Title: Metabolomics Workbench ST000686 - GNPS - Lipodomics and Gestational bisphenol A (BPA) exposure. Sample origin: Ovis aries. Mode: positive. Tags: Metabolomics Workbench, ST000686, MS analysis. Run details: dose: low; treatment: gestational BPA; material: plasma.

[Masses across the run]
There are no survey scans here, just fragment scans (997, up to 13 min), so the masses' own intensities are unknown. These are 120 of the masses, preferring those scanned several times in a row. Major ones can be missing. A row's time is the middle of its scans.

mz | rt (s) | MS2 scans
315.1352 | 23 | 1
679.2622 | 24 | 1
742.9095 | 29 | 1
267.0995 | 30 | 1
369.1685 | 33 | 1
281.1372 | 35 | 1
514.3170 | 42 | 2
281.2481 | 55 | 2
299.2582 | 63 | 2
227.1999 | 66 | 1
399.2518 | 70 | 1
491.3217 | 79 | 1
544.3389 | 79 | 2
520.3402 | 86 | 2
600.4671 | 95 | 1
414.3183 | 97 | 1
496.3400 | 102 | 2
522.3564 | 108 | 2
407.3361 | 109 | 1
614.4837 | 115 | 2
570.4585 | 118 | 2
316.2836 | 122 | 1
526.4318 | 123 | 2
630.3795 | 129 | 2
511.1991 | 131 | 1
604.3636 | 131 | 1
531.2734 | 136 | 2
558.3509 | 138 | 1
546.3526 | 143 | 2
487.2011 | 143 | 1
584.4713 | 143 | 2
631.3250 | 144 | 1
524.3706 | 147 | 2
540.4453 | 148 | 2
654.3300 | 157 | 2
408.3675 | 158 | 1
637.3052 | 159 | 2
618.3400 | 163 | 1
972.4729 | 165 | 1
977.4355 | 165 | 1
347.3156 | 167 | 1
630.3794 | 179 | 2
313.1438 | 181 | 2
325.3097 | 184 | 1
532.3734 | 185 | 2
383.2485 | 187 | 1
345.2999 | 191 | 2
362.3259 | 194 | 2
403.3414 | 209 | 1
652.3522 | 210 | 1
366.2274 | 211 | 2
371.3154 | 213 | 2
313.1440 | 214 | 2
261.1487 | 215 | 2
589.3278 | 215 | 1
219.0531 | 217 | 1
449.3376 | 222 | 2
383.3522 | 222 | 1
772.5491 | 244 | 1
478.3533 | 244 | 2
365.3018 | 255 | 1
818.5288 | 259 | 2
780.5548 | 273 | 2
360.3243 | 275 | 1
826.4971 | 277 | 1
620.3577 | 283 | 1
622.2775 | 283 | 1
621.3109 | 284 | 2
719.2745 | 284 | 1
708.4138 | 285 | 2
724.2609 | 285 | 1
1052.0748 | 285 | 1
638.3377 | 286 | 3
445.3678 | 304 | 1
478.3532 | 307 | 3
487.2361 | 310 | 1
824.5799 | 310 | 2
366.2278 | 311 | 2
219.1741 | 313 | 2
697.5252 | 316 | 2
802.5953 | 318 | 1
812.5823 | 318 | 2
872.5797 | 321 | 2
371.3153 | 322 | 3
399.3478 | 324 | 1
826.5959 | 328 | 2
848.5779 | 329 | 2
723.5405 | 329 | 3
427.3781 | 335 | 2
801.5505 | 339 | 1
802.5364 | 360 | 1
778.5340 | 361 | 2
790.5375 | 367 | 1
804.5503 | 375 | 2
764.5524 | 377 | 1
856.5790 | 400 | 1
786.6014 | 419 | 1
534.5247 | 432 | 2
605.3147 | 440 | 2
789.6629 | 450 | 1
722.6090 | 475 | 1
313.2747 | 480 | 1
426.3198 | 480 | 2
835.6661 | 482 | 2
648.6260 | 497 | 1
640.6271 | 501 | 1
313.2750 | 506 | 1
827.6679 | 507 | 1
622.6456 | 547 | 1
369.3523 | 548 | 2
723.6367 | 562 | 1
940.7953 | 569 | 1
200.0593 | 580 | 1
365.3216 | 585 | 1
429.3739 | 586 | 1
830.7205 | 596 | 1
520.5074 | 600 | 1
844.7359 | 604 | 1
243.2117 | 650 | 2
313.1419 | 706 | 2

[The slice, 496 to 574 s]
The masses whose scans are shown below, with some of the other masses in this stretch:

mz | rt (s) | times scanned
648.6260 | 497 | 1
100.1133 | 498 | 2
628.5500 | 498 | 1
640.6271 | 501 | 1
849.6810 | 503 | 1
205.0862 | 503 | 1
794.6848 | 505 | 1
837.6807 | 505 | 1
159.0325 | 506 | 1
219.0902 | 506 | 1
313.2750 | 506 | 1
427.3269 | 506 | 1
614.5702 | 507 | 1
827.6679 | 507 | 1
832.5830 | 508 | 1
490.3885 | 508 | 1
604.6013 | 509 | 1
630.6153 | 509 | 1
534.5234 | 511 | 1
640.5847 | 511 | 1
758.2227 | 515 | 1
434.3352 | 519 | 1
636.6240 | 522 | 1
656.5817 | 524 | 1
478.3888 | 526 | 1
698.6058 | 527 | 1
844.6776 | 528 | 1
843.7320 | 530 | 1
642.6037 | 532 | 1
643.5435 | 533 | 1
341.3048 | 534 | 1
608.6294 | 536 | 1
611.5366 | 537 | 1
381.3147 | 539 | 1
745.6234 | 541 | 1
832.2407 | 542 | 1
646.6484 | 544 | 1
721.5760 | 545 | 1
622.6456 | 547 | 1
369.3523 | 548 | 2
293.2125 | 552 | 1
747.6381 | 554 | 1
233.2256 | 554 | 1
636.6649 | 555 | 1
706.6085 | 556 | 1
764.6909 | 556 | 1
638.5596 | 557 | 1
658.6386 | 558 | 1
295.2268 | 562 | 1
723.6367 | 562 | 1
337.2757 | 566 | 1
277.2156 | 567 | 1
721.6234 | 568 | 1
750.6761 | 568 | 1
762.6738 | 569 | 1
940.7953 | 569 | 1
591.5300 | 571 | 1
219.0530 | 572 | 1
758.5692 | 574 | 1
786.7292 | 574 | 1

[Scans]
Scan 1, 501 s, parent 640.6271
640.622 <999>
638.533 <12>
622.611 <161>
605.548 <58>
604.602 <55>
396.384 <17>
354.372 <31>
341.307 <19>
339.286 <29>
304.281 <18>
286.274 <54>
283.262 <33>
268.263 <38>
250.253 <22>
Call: Tentative composition C40H82NO4+. A better scan would help confirm this. Confidence 0.55.
Annotated peaks: m/z 640.622 precursor; m/z 622.611 C40H80NO3+ (loss of H2O); m/z 604.602 C40H78NO2+ (loss of 2 H2O); m/z 396.384 C25H50NO2+; m/z 354.372 C23H48NO+; m/z 339.286 C21H39O3+; m/z 286.274 C17H36NO2+; m/z 283.262 C18H35O2+; m/z 268.263 C17H34NO+; m/z 250.253 C17H32N+

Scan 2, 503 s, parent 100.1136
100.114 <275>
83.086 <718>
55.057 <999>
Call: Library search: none. Formula: undetermined. Losses from the precursor: NH3 to 83.086. By mass alone: 83.086 C6H11+.

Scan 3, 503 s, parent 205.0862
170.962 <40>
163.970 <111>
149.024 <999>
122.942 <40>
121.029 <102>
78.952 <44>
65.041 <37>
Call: [M+H-H2O]+ of C12H14O4; probably Monobutyl phthalate, CCCCOC(=O)c1ccccc1C(=O)O or a near isomer. Confidence 0.83. Class: Benzene and substituted derivatives.
Annotated peaks: m/z 149.024 C8H5O3+ (loss of C4H8); m/z 121.029 C7H5O2+ (loss of C5H8O)
Possible structures for C12H14O4 [M+H-H2O]+ (probability): 0.39 Monobutyl phthalate, CCCCOC(=O)c1ccccc1C(=O)O; 0.61 something else

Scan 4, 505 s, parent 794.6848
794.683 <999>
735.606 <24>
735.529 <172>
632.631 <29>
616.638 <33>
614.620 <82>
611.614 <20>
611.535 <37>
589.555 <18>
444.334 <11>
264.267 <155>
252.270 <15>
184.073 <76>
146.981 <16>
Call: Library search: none. Formula: undetermined. Losses from the precursor: C6H10O5 to 632.631, C6H12O6 to 614.620.

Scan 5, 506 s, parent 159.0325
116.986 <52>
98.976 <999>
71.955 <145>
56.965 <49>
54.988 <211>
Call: Likely inorganic or metal-containing ion. Confidence 0.80.

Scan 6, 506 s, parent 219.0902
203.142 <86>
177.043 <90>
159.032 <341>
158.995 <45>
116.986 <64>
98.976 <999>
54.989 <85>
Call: Likely metal adduct ion. Confidence 0.71.

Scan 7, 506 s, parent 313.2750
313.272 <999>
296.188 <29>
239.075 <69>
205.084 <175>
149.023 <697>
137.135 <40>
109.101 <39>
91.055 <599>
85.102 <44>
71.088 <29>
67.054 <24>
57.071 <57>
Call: The ion is C19H37O3+. Possibly formed in the source.

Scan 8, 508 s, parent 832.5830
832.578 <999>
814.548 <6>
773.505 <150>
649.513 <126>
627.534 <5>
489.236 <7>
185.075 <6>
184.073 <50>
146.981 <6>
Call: C46H84NNaO8P+; most likely C46H84NO8P as [M+Na]+. No structure assigned. Confidence 0.80.
Annotated peaks: m/z 832.578 precursor; m/z 773.505 C43H75NaO8P+ (loss of C3H9N); m/z 489.236 C25H39NaO6P+

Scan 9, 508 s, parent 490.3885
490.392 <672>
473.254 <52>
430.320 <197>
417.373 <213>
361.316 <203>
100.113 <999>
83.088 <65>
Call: Tentative composition C30H52NO4+. Confidence 0.65.
Annotated peaks: m/z 490.392 precursor; m/z 417.373 C28H49O2+ (loss of C2H3NO2); m/z 100.113 C6H14N+

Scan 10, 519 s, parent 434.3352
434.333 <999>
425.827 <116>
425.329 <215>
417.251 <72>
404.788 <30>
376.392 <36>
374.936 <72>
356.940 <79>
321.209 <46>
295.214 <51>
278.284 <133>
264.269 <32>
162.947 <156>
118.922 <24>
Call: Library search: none. Formula: undetermined.

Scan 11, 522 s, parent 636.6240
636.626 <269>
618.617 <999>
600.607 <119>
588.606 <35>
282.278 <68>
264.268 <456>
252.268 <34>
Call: Tentatively the lipid Cer 41:1;O2 (C41H81NO3, [M+H]+). Confidence 0.55.
Annotated peaks: m/z 636.626 precursor; m/z 618.617 C41H80NO2+ (loss of H2O); m/z 600.607 C41H78NO+ (loss of 2 H2O); m/z 282.278 C18H36NO+; m/z 264.268 C18H34N+

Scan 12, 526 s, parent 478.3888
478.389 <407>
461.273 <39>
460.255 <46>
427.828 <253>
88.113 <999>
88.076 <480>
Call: Tentative composition C29H52NO4+. Confidence 0.87.
Annotated peaks: m/z 478.389 precursor; m/z 88.113 C5H14N+; m/z 88.076 C4H10NO+

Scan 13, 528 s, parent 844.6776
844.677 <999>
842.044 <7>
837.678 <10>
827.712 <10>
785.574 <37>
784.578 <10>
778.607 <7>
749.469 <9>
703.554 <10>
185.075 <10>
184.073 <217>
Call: Level 3: PC 40:1 | C48H94NO8P | [M+H]+. Only the total of carbons and double bonds is known.
Annotated peaks: m/z 844.677 precursor; m/z 184.073 C5H15NO4P+

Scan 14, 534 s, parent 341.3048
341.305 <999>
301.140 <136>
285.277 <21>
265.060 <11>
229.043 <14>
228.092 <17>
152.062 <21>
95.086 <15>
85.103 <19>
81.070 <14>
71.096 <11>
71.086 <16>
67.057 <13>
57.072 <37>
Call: Tentative composition C21H41O3+.

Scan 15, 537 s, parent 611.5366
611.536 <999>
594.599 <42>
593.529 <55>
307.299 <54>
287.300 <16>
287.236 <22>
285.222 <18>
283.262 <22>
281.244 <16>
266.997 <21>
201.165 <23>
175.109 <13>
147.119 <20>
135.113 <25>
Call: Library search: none. Formula: undetermined. Losses from the precursor: H2O to 593.529.

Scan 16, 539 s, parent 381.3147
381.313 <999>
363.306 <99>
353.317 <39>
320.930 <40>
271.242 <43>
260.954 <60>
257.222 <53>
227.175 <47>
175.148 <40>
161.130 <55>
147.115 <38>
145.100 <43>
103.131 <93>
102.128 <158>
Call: Tentative composition C27H41O+.

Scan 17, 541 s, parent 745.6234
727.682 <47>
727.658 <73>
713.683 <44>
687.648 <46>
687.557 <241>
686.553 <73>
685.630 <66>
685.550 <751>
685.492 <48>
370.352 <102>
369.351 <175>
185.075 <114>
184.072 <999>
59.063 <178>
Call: Lipid SM 37:1;O2 (C42H85N2O6P, [M+H]+); chains and positions are not fixed. Confidence 0.91.
Annotated peaks: m/z 685.550 C40H78O6P+ (loss of C2H8N2); m/z 369.351 C27H45+; m/z 184.072 C5H15NO4P+

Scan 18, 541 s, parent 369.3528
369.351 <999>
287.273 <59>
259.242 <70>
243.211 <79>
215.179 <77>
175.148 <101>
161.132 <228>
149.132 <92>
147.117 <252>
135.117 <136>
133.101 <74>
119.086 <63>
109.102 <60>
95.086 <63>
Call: The ion is C27H45+. Confidence 1.00. Class: Steroids and steroid derivatives.
Annotated peaks: m/z 369.351 precursor; m/z 287.273 C21H35+ (loss of C6H10); m/z 259.242 C19H31+; m/z 243.211 C18H27+; m/z 215.179 C16H23+; m/z 175.148 C13H19+; m/z 161.132 C12H17+; m/z 149.132 C11H17+; m/z 147.117 C11H15+; m/z 135.117 C10H15+; m/z 133.101 C10H13+; m/z 119.086 C9H11+; m/z 109.102 C8H13+; m/z 95.086 C7H11+

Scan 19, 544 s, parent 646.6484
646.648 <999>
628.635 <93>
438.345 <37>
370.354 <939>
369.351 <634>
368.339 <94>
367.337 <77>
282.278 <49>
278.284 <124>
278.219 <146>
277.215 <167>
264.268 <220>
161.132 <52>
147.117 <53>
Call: Tentative composition C43H84NO2+.

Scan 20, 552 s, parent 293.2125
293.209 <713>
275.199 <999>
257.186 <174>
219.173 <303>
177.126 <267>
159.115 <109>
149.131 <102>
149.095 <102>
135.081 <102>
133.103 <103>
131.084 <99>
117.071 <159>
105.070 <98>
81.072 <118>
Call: The ion is C18H29O3+. Confidence 0.98.
Annotated peaks: m/z 293.209 precursor; m/z 275.199 C18H27O2+ (loss of H2O); m/z 219.173 C15H23O+ (loss of C3H6O2); m/z 177.126 C12H17O+; m/z 149.131 C11H17+; m/z 149.095 C10H13O+; m/z 135.081 C9H11O+; m/z 131.084 C10H11+; m/z 117.071 C9H9+; m/z 105.070 C8H9+
Possible structures for C18H28O3 [M+H]+ (probability): 0.10 FA 18:4+1O, CCC=CCC1C(=O)C=CC1CCCCCCCC(=O)O; 0.90 something else

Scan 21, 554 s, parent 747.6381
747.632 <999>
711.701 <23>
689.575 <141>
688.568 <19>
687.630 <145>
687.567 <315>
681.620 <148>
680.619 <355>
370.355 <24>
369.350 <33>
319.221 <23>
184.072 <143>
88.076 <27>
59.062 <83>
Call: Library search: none. Ranked ion formulas (unconfirmed): C42H88N2O6P+, score 0.21. By mass alone: 88.076 C4H10NO+.

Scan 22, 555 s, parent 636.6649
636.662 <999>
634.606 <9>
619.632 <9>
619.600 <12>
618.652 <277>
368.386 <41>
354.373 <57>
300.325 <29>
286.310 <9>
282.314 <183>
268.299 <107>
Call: C42H86NO2+; most likely C42H85NO2 as [M+H]+. No structure assigned. Confidence 0.94.
Annotated peaks: m/z 636.662 precursor; m/z 618.652 C42H84NO+ (loss of H2O); m/z 368.386 C24H50NO+; m/z 354.373 C23H48NO+; m/z 300.325 C19H42NO+; m/z 282.314 C19H40N+; m/z 268.299 C18H38N+
Possible structures for C42H85NO2 [M+H]+ (probability): 0.52 N-[(2S,3R)-3-hydroxyoctadecan-2-yl]tetracosanamide, CCCCCCCCCCCCCCCCCCCCCCCC(=O)NC(C)C(O)CCCCCCCCCCCCCCC; 0.05 N-(1-hydroxyoctadecan-2-yl)tetracosanamide, CCCCCCCCCCCCCCCCCCCCCCCC(=O)NC(CO)CCCCCCCCCCCCCCCC; 0.43 something else

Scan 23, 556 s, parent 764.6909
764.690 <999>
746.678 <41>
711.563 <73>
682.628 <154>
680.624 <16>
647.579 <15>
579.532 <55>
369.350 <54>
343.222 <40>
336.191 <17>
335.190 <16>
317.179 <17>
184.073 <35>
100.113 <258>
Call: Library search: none. Formula: undetermined. Losses from the precursor: H2O to 746.678. By mass alone: 100.113 C6H14N+.

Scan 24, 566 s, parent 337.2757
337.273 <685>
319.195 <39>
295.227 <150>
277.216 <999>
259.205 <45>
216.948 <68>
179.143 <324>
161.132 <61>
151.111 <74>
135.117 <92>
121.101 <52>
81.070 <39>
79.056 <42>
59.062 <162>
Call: Probably FA 21:3;O, C21H36O3, as [M+H]+. Confidence 0.79.
Annotated peaks: m/z 337.273 precursor; m/z 295.227 C18H31O3+ (loss of C3H6); m/z 277.216 C18H29O2+ (loss of C3H8O); m/z 259.205 C18H27O+; m/z 179.143 C12H19O+; m/z 161.132 C12H17+; m/z 151.111 C10H15O+; m/z 135.117 C10H15+; m/z 121.101 C9H13+

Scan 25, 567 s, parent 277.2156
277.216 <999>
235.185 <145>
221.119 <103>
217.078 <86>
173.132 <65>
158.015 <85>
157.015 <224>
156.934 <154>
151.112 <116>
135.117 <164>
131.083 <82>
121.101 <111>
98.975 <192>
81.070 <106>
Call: Tentative composition C18H29O2+.

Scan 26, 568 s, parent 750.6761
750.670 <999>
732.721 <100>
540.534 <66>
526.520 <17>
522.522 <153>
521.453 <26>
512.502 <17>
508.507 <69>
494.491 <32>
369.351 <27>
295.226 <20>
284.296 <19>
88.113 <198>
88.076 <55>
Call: Tentative composition C50H88NO3+. Confidence 0.59.
Annotated peaks: m/z 750.670 precursor; m/z 540.534 C34H70NO3+; m/z 526.520 C33H68NO3+; m/z 522.522 C34H68NO2+; m/z 512.502 C32H66NO3+; m/z 508.507 C33H66NO2+; m/z 494.491 C32H64NO2+; m/z 369.351 C27H45+; m/z 295.226 C18H31O3+; m/z 284.296 C18H38NO+

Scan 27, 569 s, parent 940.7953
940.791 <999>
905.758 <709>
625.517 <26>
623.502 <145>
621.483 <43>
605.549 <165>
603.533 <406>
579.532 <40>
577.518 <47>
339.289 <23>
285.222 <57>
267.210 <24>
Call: Tentative composition C59H106NO7+.
Annotated peaks: m/z 940.791 precursor; m/z 905.758 C59H101O6+ (loss of H2O + NH3); m/z 623.502 C41H67O4+; m/z 605.549 C39H73O4+; m/z 603.533 C39H71O4+; m/z 579.532 C37H71O4+; m/z 577.518 C37H69O4+; m/z 285.222 C20H29O+

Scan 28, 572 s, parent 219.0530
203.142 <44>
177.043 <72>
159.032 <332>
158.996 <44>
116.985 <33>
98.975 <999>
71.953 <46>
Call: Likely metal adduct ion. Confidence 0.60.

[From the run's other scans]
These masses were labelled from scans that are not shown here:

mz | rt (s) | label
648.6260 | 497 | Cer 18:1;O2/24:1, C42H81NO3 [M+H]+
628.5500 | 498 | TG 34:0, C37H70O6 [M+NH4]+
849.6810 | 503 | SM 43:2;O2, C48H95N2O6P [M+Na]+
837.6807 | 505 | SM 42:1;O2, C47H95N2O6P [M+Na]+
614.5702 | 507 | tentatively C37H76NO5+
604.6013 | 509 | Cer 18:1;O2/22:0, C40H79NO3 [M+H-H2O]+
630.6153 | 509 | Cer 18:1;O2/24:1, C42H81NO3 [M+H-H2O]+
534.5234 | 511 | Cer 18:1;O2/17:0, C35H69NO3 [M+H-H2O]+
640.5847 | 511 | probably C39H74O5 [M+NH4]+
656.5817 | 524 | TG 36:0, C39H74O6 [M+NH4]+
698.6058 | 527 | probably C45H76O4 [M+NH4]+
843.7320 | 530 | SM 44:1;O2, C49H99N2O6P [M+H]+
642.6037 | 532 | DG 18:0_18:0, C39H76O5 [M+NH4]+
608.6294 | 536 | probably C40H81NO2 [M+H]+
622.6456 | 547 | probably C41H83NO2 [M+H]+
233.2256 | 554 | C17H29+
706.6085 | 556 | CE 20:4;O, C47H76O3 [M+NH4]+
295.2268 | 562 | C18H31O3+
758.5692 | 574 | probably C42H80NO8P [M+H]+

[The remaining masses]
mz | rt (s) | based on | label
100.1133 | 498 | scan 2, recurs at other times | unknown (perhaps background, or a peak's tail)
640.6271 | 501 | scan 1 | tentatively C40H82NO4+
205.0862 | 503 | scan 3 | likely Monobutyl phthalate or an isomer, C12H14O4 [M+H-H2O]+, usually a lab contaminant
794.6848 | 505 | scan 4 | unknown
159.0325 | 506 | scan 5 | probably an inorganic or metal-containing ion
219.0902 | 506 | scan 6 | probably a metal adduct ion
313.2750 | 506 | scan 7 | probably C19H37O3+
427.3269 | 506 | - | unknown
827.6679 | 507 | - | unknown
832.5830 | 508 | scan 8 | probably C46H84NO8P [M+Na]+
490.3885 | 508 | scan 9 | tentatively C30H52NO4+
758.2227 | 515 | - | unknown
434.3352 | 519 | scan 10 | unknown
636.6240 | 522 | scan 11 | tentatively Cer 41:1;O2, C41H81NO3 [M+H]+
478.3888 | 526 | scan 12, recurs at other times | tentatively C29H52NO4+ (perhaps background, or a peak's tail)
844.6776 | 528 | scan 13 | PC 40:1, C48H94NO8P [M+H]+
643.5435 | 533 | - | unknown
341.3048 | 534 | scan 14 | tentatively C21H41O3+
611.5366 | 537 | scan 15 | unknown
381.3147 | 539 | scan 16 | tentatively C27H41O+
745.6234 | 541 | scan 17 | SM 37:1;O2, C42H85N2O6P [M+H]+
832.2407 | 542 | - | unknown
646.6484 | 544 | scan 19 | tentatively C43H84NO2+
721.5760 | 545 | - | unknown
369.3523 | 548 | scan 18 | C27H45+
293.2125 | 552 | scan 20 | C18H29O3+
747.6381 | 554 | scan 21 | unknown
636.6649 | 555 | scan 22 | probably C42H85NO2 [M+H]+
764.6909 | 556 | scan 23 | unknown
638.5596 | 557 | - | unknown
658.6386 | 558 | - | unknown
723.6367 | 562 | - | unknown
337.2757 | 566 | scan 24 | likely FA 21:3;O, C21H36O3 [M+H]+
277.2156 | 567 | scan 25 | tentatively C18H29O2+
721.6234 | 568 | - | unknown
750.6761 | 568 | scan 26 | tentatively C50H88NO3+
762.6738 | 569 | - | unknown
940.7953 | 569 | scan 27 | tentatively C59H106NO7+
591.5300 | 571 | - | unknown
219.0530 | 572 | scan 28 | probably a metal adduct ion
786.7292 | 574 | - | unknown